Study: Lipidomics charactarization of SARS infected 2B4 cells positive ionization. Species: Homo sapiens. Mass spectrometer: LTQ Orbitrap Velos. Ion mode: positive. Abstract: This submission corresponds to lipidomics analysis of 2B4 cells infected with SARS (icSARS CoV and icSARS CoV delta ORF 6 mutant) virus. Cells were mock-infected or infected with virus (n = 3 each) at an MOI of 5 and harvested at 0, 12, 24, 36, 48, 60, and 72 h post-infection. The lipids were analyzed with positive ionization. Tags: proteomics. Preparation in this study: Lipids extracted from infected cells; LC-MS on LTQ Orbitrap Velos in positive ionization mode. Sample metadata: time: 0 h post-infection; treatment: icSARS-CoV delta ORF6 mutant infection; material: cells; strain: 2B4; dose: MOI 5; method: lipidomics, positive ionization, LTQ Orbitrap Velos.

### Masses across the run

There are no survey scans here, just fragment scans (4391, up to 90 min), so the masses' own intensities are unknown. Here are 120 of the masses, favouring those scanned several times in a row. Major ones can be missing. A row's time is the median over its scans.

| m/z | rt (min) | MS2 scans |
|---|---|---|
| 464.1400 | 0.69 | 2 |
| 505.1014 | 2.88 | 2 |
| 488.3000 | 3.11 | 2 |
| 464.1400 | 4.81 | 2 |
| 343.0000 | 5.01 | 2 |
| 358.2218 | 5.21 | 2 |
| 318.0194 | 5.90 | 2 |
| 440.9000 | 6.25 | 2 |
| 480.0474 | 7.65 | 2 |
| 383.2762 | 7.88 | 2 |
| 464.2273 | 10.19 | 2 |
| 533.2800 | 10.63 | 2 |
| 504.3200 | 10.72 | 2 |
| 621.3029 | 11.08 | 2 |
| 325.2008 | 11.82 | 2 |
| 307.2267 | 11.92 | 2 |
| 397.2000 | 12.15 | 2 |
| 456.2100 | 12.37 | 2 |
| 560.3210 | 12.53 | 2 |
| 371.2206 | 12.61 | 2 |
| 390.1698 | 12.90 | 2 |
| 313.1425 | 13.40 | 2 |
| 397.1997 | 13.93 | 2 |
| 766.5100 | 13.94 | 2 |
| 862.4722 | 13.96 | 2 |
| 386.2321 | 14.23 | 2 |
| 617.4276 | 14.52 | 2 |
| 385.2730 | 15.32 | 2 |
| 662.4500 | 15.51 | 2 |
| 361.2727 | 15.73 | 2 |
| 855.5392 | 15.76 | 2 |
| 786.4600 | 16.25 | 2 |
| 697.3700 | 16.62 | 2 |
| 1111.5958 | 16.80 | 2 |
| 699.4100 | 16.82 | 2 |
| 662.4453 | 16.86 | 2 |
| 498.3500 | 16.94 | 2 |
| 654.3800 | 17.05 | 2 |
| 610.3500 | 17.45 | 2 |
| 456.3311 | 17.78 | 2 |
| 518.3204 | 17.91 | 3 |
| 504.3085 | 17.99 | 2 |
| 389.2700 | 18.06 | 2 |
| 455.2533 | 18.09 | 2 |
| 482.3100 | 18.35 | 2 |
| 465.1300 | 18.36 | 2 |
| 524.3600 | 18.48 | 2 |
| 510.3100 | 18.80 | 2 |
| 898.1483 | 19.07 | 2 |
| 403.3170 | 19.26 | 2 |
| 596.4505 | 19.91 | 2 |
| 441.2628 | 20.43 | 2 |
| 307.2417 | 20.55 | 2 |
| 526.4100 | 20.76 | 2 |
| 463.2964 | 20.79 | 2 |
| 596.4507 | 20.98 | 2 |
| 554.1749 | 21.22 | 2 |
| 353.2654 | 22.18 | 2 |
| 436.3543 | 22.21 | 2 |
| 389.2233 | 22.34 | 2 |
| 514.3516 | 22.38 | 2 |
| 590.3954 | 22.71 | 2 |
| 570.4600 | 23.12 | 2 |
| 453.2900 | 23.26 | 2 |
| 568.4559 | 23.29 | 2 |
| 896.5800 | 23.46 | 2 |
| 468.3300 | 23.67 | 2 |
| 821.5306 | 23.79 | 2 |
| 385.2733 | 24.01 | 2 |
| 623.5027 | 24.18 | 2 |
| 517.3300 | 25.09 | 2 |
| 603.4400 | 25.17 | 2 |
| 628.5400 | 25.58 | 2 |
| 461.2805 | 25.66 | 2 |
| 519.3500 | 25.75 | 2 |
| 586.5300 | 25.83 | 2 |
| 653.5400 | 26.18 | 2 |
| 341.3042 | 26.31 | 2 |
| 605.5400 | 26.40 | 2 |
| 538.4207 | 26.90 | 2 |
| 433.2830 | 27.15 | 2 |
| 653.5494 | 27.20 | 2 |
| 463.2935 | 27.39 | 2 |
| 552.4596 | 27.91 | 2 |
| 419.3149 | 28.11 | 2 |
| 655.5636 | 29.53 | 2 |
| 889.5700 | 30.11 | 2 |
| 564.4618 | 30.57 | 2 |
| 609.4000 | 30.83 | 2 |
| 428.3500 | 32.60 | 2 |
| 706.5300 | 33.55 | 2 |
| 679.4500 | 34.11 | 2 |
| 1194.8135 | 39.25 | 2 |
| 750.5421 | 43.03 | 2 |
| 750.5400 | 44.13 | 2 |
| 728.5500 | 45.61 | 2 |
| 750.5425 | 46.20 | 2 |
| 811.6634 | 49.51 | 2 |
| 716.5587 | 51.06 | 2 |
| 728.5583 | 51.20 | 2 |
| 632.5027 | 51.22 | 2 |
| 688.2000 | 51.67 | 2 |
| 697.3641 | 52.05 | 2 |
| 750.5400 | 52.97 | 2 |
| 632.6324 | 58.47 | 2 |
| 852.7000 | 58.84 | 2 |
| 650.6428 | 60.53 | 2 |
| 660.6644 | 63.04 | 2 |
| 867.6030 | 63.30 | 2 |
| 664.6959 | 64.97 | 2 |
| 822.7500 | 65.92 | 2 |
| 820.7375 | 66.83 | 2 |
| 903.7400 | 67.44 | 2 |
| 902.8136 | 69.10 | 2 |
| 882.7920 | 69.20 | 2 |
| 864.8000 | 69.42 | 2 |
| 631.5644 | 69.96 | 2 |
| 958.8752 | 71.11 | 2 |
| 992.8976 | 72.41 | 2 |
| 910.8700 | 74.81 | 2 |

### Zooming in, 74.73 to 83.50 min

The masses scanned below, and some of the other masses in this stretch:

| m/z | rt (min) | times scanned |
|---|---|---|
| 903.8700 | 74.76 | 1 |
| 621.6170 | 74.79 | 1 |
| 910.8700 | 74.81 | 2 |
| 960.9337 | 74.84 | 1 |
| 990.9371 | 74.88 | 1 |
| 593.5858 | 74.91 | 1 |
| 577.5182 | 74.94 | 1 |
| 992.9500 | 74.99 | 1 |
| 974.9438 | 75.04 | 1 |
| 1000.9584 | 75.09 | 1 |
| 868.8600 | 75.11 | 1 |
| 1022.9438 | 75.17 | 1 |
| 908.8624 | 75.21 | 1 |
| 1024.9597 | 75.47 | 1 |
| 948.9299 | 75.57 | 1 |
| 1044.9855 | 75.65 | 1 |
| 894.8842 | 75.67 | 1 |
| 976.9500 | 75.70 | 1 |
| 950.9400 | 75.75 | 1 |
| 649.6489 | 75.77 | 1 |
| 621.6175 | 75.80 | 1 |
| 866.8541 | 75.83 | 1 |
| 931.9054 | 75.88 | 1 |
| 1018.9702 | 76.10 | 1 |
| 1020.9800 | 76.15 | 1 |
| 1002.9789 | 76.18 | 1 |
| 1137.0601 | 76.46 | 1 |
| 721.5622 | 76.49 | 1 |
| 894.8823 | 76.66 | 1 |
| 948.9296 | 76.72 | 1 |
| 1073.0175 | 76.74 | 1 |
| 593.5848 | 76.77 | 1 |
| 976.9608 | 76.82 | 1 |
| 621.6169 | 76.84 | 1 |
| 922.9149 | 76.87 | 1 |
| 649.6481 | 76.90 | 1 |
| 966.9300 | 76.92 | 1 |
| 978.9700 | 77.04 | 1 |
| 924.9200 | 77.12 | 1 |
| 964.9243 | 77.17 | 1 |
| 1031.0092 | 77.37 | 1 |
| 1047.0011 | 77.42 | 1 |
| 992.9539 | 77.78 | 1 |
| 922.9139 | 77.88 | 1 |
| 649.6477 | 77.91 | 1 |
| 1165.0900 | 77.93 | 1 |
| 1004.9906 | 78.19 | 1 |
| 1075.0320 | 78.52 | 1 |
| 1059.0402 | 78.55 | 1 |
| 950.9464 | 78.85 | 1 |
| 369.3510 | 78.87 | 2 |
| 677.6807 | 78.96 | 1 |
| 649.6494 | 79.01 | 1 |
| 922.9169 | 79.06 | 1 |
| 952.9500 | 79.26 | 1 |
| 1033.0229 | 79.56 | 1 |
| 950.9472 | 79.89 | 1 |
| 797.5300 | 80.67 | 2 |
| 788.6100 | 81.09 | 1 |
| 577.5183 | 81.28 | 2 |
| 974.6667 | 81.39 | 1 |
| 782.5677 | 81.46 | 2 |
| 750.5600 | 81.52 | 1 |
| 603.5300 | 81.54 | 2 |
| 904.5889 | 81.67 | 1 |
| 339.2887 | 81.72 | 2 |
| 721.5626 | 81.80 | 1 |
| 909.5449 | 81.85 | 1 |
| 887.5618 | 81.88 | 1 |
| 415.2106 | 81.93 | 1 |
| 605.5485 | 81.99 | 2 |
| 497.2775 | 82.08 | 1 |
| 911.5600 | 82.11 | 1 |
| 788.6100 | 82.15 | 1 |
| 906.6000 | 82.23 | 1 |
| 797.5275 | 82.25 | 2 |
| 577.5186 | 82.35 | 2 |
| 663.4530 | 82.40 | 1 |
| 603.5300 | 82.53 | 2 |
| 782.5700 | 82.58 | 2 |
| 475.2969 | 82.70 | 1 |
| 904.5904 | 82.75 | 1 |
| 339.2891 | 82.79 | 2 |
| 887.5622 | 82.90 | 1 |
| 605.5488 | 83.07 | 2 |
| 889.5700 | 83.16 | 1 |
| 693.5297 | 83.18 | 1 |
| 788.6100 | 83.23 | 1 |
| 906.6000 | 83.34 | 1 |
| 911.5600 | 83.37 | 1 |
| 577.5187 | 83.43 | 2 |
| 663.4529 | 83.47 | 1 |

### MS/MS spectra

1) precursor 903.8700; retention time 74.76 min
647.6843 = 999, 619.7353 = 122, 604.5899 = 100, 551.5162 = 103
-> Tentative composition C59H115O5+. This ion alone may not settle the call. Much of the strong signal is not assigned to this ion.

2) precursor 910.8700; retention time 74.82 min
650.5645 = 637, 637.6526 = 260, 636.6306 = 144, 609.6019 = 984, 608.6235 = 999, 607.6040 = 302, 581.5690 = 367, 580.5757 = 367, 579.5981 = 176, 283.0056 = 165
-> The ion is C57H114NO6+. The selected precursor is its M+2 isotope peak.

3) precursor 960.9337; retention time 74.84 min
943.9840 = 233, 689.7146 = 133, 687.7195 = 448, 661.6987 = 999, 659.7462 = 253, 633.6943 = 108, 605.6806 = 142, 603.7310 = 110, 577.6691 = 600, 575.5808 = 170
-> Tentative composition C62H122NO5+. This scan alone may not settle the call.

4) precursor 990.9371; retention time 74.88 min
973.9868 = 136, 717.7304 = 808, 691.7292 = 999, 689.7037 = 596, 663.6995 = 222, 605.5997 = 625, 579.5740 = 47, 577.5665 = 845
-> Tentative composition C63H124NO6+. This scan alone may not settle the call.

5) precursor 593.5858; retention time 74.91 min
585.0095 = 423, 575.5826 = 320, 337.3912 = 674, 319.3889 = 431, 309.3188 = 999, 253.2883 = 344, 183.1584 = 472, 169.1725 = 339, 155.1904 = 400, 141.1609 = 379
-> Tentative composition C39H77O3+. This scan alone may not settle the call. Much of the strong signal is not assigned to this ion.

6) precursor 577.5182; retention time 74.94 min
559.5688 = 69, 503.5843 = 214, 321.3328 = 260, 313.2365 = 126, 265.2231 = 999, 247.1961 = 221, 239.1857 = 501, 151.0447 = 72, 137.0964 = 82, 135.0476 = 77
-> Tentative composition C37H69O4+. This scan alone may not settle the call. Much of the strong signal is not assigned to this ion.

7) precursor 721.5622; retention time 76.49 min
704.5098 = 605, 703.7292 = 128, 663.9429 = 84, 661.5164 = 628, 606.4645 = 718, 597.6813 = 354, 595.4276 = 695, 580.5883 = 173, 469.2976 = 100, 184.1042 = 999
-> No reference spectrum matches. No formula scored well.

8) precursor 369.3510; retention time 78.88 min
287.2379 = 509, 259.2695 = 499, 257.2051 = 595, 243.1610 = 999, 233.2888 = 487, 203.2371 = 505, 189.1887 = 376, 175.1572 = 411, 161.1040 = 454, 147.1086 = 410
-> The ion is C27H45+. This scan alone may not settle the call. Much of the strong signal is not assigned to this ion.

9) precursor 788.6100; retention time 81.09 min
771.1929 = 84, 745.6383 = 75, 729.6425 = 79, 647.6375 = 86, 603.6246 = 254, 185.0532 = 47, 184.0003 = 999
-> Tentative composition C44H87NO8P+. This scan alone may not settle the call. Estimated probability 0.53.
Fragment ions: 184.0003 C3H7NO6P+

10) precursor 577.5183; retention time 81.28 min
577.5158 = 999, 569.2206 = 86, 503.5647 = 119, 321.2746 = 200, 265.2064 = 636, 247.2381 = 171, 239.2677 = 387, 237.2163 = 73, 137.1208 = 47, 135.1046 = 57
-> The ion is C37H69O4+. This scan alone may not settle the call. Much of the strong signal is not assigned to this ion.

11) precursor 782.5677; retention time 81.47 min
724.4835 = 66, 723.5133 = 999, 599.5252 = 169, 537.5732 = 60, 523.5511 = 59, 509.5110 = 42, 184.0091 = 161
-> Tentative composition C44H81NO8P+. This scan alone may not settle the call.

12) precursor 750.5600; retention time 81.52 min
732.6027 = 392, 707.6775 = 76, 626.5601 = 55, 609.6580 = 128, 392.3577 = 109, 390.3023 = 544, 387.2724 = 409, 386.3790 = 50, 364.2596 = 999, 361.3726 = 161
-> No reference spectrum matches. Ranked ion formulas (unconfirmed): C40H81NO9P+, score 0.20.

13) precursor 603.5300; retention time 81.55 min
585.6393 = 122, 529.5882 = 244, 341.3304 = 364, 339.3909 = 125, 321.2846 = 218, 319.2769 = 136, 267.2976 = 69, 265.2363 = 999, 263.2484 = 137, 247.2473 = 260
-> The ion is C39H71O4+. This scan alone may not settle the call. Much of the strong signal is not assigned to this ion.

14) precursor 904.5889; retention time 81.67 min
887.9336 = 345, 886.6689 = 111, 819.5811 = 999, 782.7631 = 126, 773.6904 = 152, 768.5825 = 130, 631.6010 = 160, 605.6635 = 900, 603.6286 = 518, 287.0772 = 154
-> Tentative composition C47H87NO13P+.

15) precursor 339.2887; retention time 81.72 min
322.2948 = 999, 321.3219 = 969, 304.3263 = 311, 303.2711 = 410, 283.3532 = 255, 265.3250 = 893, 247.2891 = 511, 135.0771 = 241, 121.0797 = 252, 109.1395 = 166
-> The ion is C21H39O3+. This scan alone may not settle the call. Much of the strong signal is not assigned to this ion.

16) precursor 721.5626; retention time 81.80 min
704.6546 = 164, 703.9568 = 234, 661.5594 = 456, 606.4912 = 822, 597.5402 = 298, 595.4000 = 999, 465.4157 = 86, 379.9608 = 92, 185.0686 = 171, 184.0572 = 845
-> Tentative composition C42H78N2O5P+. This scan alone may not settle the call.

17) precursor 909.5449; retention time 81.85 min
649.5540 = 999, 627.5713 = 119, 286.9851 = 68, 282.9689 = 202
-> Probably PI 38:4, C47H83O13P, as [M+Na]+. This ion alone may not settle the call. Estimated probability 0.77.

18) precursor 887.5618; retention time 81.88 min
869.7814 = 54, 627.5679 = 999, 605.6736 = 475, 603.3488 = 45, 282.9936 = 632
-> Probably PI 38:4, C47H83O13P, as [M+H]+. This scan alone may not settle the call. Estimated probability 0.81.
Fragment ions: 603.3488 C27H56O12P+ | 627.5679 C42H75O3+

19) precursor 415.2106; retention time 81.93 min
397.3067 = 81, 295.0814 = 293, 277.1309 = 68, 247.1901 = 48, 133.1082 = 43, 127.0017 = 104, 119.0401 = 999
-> Tentative composition C24H31O6+. This scan alone may not settle the call. Much of the strong signal is not assigned to this ion.

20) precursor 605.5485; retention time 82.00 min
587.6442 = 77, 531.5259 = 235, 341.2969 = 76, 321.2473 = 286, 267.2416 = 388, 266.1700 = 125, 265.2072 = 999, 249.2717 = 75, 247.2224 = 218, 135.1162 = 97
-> Tentative composition C39H73O4+. Much of the strong signal is not assigned to this ion.

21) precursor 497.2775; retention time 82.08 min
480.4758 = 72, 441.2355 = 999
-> The ion is C28H43NaO4P+. This ion alone may not settle the call.

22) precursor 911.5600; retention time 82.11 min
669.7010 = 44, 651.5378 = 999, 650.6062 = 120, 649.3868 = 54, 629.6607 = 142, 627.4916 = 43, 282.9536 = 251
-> Probably PI 38:3, C47H85O13P, as [M+Na]+. This scan alone may not settle the call. Estimated probability 0.90.
Fragment ions: 627.4916 C40H68O3P+ | 649.3868 C34H59NaO8P+ | 651.5378 C36H75O9+

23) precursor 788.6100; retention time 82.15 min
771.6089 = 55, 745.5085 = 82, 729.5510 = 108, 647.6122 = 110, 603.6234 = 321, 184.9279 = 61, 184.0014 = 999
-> Tentative composition C44H87NO8P+. This scan alone may not settle the call.

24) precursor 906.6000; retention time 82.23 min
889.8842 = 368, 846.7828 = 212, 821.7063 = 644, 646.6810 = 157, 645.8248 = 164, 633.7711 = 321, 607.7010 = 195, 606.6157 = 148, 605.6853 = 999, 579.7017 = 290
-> Tentative composition C47H89NO13P+. This ion alone may not settle the call.

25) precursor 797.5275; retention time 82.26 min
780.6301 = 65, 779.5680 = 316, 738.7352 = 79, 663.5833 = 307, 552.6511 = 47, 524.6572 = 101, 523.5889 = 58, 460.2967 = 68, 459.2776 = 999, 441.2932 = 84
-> Tentative composition C42H79NaO10P+. This scan alone may not settle the call. Much of the strong signal is not assigned to this ion.

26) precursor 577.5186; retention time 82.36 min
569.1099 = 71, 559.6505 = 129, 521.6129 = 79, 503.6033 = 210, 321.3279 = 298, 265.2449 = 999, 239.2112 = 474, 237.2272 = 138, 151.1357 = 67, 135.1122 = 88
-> Tentative composition C37H69O4+. Much of the strong signal is not assigned to this ion.

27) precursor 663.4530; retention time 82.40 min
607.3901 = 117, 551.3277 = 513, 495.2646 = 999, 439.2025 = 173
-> [M+H]+ of C42H63O4P; probably Tris(2,4-di-tert-butylphenyl)phosphate, CC(C)(C)c1ccc(OP(=O)(Oc2ccc(C(C)(C)C)cc2C(C)(C)C)Oc2ccc(C(C)(C)C)cc2C(C)(C)C)c(C(C)(C)C)c1 or a near isomer. Estimated probability 0.75. Likely class: Organic phosphoric acids and derivatives.
Fragment ions: 439.2025 C26H32O4P+ | 495.2646 C30H40O4P+ | 551.3277 C34H48O4P+ | 607.3901 C38H56O4P+ (C4H8 lost)
Ranked candidates for C42H63O4P [M+H]+: 43% Tris(2,4-di-tert-butylphenyl)phosphate, CC(C)(C)c1ccc(OP(=O)(Oc2ccc(C(C)(C)C)cc2C(C)(C)C)Oc2ccc(C(C)(C)C)cc2C(C)(C)C)c(C(C)(C)C)c1 | 4% tris(3,5-ditert-butylphenyl) phosphate, CC(C)(C)c1cc(OP(=O)(Oc2cc(C(C)(C)C)cc(C(C)(C)C)c2)Oc2cc(C(C)(C)C)cc(C(C)(C)C)c2)cc(C(C)(C)C)c1 | 53% other

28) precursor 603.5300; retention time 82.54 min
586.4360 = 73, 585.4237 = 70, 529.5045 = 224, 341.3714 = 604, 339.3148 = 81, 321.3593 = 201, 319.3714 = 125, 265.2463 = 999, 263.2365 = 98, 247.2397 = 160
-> The ion is C39H71O4+. This scan alone may not settle the call. Much of the strong signal is not assigned to this ion.

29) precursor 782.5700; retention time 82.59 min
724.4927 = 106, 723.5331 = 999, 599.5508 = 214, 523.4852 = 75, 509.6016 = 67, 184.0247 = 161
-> Probably PC 34:1, C42H82NO8P, as [M+Na]+. This scan alone may not settle the call. Estimated probability 0.82.
Fragment ions: 184.0247 C7H6NO5+ | 523.4852 C35H64NaO+ | 599.5508 C37H76O3P+ | 723.5331 C42H76O7P+

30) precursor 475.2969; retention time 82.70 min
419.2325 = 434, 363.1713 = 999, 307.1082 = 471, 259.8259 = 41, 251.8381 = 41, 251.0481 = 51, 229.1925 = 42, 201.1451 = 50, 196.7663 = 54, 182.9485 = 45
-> Tentative composition C28H44O4P+. The call may need more than this one scan. Estimated probability 0.64.
Fragment ions: 307.1082 C16H20O4P+ | 363.1713 C20H28O4P+ | 419.2325 C24H36O4P+ (C4H8 lost)
Ranked candidates for C28H43O4P [M+H]+: 19% bis(2,4-ditert-butylphenyl) hydrogen phosphate, CC(C)(C)c1ccc(OP(=O)(O)Oc2ccc(C(C)(C)C)cc2C(C)(C)C)c(C(C)(C)C)c1 | 3% bis(3,5-ditert-butyl-4-hydroxyphenyl)phosphinic acid, CC(C)(C)c1cc(P(=O)(O)c2cc(C(C)(C)C)c(O)c(C(C)(C)C)c2)cc(C(C)(C)C)c1O | 3% CC(C)(C)c1cc(-c2cc(C(C)(C)C)cc(C(C)(C)C)c2OP(O)O)c(O)c(C(C)(C)C)c1 | 3% bis(3,5-ditert-butylphenyl) hydrogen phosphate, CC(C)(C)c1cc(OP(=O)(O)Oc2cc(C(C)(C)C)cc(C(C)(C)C)c2)cc(C(C)(C)C)c1 | 72% other

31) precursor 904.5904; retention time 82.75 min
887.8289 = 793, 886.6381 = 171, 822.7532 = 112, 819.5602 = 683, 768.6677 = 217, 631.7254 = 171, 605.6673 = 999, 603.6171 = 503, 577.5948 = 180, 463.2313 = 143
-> Tentative composition C47H87NO13P+. This scan alone may not settle the call. Much of the strong signal is not assigned to this ion.

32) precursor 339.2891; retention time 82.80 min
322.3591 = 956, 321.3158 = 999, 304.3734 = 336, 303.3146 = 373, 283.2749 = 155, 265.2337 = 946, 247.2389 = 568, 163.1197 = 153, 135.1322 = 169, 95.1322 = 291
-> The ion is C21H39O3+. This scan alone may not settle the call. Much of the strong signal is not assigned to this ion.

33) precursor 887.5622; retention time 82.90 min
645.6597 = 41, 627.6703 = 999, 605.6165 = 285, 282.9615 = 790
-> Tentative composition C47H84O13P+. This scan alone may not settle the call.

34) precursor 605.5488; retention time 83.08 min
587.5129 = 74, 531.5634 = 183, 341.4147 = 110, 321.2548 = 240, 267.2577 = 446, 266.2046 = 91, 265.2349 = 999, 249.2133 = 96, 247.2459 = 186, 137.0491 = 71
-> Tentative composition C39H73O4+. Much of the strong signal is not assigned to this ion.

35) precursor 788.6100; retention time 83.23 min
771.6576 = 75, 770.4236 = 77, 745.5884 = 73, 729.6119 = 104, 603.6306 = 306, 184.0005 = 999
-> A weak lead: PC 36:1, C44H86NO8P, [M+H]+. This scan alone may not settle the call. Estimated probability 0.66.
Fragment ions: 184.0005 C3H7NO6P+ | 729.6119 C43H86O6P+ (CHNO2 lost)

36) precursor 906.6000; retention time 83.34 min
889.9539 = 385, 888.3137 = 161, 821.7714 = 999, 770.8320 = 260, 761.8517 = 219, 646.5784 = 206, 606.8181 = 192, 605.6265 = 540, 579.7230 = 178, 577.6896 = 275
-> Tentative composition C47H89NO13P+. This ion alone may not settle the call. Much of the strong signal is not assigned to this ion.

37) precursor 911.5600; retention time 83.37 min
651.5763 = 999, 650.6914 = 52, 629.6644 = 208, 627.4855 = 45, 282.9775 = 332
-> The ion is C47H85NaO13P+. This scan alone may not settle the call.

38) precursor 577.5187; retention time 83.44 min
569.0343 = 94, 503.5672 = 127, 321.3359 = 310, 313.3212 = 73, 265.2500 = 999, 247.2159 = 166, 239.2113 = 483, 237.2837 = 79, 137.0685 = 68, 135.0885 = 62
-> The ion is C37H69O4+. This scan alone may not settle the call.

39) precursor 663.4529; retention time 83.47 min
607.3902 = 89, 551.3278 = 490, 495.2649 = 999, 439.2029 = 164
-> [M+H]+ of C42H63O4P; probably Tris(2,4-di-tert-butylphenyl)phosphate, CC(C)(C)c1ccc(OP(=O)(Oc2ccc(C(C)(C)C)cc2C(C)(C)C)Oc2ccc(C(C)(C)C)cc2C(C)(C)C)c(C(C)(C)C)c1 or a near isomer. Estimated probability 0.75. Likely class: Organic phosphoric acids and derivatives.
Fragment ions: 439.2029 C26H32O4P+ | 495.2649 C30H40O4P+ | 551.3278 C34H48O4P+ | 607.3902 C38H56O4P+ (C4H8 lost)
Ranked candidates for C42H63O4P [M+H]+: 43% Tris(2,4-di-tert-butylphenyl)phosphate, CC(C)(C)c1ccc(OP(=O)(Oc2ccc(C(C)(C)C)cc2C(C)(C)C)Oc2ccc(C(C)(C)C)cc2C(C)(C)C)c(C(C)(C)C)c1 | 4% tris(3,5-ditert-butylphenyl) phosphate, CC(C)(C)c1cc(OP(=O)(Oc2cc(C(C)(C)C)cc(C(C)(C)C)c2)Oc2cc(C(C)(C)C)cc(C(C)(C)C)c2)cc(C(C)(C)C)c1 | 53% other

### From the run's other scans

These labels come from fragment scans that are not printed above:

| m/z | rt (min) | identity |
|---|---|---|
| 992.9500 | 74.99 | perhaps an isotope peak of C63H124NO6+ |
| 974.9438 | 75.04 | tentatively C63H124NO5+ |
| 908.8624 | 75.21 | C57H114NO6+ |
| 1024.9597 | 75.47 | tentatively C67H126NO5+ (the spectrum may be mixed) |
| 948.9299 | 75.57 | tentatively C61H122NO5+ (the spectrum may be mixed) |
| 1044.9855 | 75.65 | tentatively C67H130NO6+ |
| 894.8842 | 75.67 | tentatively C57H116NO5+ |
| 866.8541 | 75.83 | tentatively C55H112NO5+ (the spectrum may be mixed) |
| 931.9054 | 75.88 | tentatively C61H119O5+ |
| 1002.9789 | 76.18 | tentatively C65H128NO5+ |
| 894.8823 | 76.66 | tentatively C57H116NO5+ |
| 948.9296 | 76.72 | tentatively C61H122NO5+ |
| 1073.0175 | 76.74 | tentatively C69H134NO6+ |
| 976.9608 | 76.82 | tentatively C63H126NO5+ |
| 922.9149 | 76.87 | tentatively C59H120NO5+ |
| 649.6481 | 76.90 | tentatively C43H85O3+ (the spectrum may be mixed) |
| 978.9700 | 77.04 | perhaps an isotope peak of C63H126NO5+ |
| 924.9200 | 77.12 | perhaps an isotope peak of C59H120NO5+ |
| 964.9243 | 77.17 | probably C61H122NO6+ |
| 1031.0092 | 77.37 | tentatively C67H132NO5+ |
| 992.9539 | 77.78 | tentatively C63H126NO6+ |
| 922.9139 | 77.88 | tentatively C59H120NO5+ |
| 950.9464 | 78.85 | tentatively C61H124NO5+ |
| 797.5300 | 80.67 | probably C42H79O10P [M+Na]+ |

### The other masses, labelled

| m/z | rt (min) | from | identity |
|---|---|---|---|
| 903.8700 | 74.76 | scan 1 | tentatively C59H115O5+ (the spectrum may be mixed) |
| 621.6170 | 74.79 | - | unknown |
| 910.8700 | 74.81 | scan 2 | perhaps an isotope peak of C57H114NO6+ |
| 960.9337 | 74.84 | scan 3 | tentatively C62H122NO5+ |
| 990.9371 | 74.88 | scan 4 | tentatively C63H124NO6+ |
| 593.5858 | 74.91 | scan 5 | tentatively C39H77O3+ (the spectrum may be mixed) |
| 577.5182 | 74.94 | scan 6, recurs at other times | tentatively C37H69O4+ (the spectrum may be mixed) (perhaps background, or a peak's tail) |
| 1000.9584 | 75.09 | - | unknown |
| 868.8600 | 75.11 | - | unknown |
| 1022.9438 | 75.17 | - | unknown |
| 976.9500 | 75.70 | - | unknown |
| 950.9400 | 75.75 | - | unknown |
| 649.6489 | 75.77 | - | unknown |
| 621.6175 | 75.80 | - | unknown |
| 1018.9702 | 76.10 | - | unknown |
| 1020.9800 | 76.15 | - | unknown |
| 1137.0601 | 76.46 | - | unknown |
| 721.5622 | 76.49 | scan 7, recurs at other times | unknown (perhaps background, or a peak's tail) |
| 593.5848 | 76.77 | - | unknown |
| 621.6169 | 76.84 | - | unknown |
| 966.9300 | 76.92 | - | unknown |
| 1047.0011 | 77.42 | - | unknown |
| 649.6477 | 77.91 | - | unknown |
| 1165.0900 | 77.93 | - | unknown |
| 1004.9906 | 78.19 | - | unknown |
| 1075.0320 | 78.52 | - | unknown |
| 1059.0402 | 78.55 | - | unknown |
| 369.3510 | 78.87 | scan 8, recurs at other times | probably C27H45+ (the spectrum may be mixed) (perhaps background, or a peak's tail) |
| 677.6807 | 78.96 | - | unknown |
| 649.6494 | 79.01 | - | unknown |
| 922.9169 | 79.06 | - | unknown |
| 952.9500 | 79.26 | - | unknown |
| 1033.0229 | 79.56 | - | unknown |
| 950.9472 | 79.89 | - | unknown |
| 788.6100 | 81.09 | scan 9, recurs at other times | tentatively C44H87NO8P+ (perhaps background, or a peak's tail) |
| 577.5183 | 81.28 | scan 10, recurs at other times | probably C37H69O4+ (the spectrum may be mixed) (perhaps background, or a peak's tail) |
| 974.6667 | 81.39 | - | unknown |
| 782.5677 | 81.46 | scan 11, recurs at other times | tentatively C44H81NO8P+ (perhaps background, or a peak's tail) |
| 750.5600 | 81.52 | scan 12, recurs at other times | unknown (perhaps background, or a peak's tail) |
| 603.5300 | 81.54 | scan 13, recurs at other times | probably C39H71O4+ (the spectrum may be mixed) (perhaps background, or a peak's tail) |
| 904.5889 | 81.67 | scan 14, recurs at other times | tentatively C47H87NO13P+ (perhaps background, or a peak's tail) |
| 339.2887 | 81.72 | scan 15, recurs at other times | probably C21H39O3+ (the spectrum may be mixed) (perhaps background, or a peak's tail) |
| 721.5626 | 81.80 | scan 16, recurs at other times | tentatively C42H78N2O5P+ (perhaps background, or a peak's tail) |
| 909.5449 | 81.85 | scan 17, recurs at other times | likely PI 38:4, C47H83O13P [M+Na]+ (perhaps background, or a peak's tail) |
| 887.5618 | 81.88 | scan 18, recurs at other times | likely PI 38:4, C47H83O13P [M+H]+ (perhaps background, or a peak's tail) |
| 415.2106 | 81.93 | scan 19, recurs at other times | tentatively C24H31O6+ (the spectrum may be mixed) (perhaps background, or a peak's tail) |
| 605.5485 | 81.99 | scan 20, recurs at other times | tentatively C39H73O4+ (the spectrum may be mixed) (perhaps background, or a peak's tail) |
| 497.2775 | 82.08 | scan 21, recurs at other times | probably C28H43NaO4P+ (perhaps background, or a peak's tail) |
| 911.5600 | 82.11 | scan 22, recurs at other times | likely PI 38:3, C47H85O13P [M+Na]+ (perhaps background, or a peak's tail) |
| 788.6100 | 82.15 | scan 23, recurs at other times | tentatively C44H87NO8P+ (perhaps background, or a peak's tail) |
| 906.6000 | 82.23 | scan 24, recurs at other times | tentatively C47H89NO13P+ (perhaps background, or a peak's tail) |
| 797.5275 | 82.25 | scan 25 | tentatively C42H79NaO10P+ (the spectrum may be mixed) |
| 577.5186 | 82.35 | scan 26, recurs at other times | tentatively C37H69O4+ (the spectrum may be mixed) (perhaps background, or a peak's tail) |
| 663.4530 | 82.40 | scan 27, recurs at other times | likely Tris(2,4-di-tert-butylphenyl)phosphate or an isomer, C42H63O4P [M+H]+, usually a lab contaminant (perhaps background, or a peak's tail) |
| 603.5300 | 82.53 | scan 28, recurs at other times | probably C39H71O4+ (the spectrum may be mixed) (perhaps background, or a peak's tail) |
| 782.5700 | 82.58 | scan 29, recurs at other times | likely PC 34:1, C42H82NO8P [M+Na]+ (perhaps background, or a peak's tail) |
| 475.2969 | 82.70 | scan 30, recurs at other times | tentatively C28H44O4P+ (perhaps background, or a peak's tail) |
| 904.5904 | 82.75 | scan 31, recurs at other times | tentatively C47H87NO13P+ (the spectrum may be mixed) (perhaps background, or a peak's tail) |
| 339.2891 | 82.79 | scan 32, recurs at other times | probably C21H39O3+ (the spectrum may be mixed) (perhaps background, or a peak's tail) |
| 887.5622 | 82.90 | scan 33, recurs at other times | tentatively C47H84O13P+ (perhaps background, or a peak's tail) |
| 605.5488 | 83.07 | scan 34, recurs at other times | tentatively C39H73O4+ (the spectrum may be mixed) (perhaps background, or a peak's tail) |
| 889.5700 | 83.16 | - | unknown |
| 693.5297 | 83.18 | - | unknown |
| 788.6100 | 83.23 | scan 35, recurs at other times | tentatively PC 36:1, C44H86NO8P [M+H]+ (perhaps background, or a peak's tail) |
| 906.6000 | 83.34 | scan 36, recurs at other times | tentatively C47H89NO13P+ (the spectrum may be mixed) (perhaps background, or a peak's tail) |
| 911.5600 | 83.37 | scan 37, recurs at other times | probably C47H85NaO13P+ (perhaps background, or a peak's tail) |
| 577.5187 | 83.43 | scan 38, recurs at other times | probably C37H69O4+ (perhaps background, or a peak's tail) |
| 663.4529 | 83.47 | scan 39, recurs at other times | likely Tris(2,4-di-tert-butylphenyl)phosphate or an isomer, C42H63O4P [M+H]+, usually a lab contaminant (perhaps background, or a peak's tail) |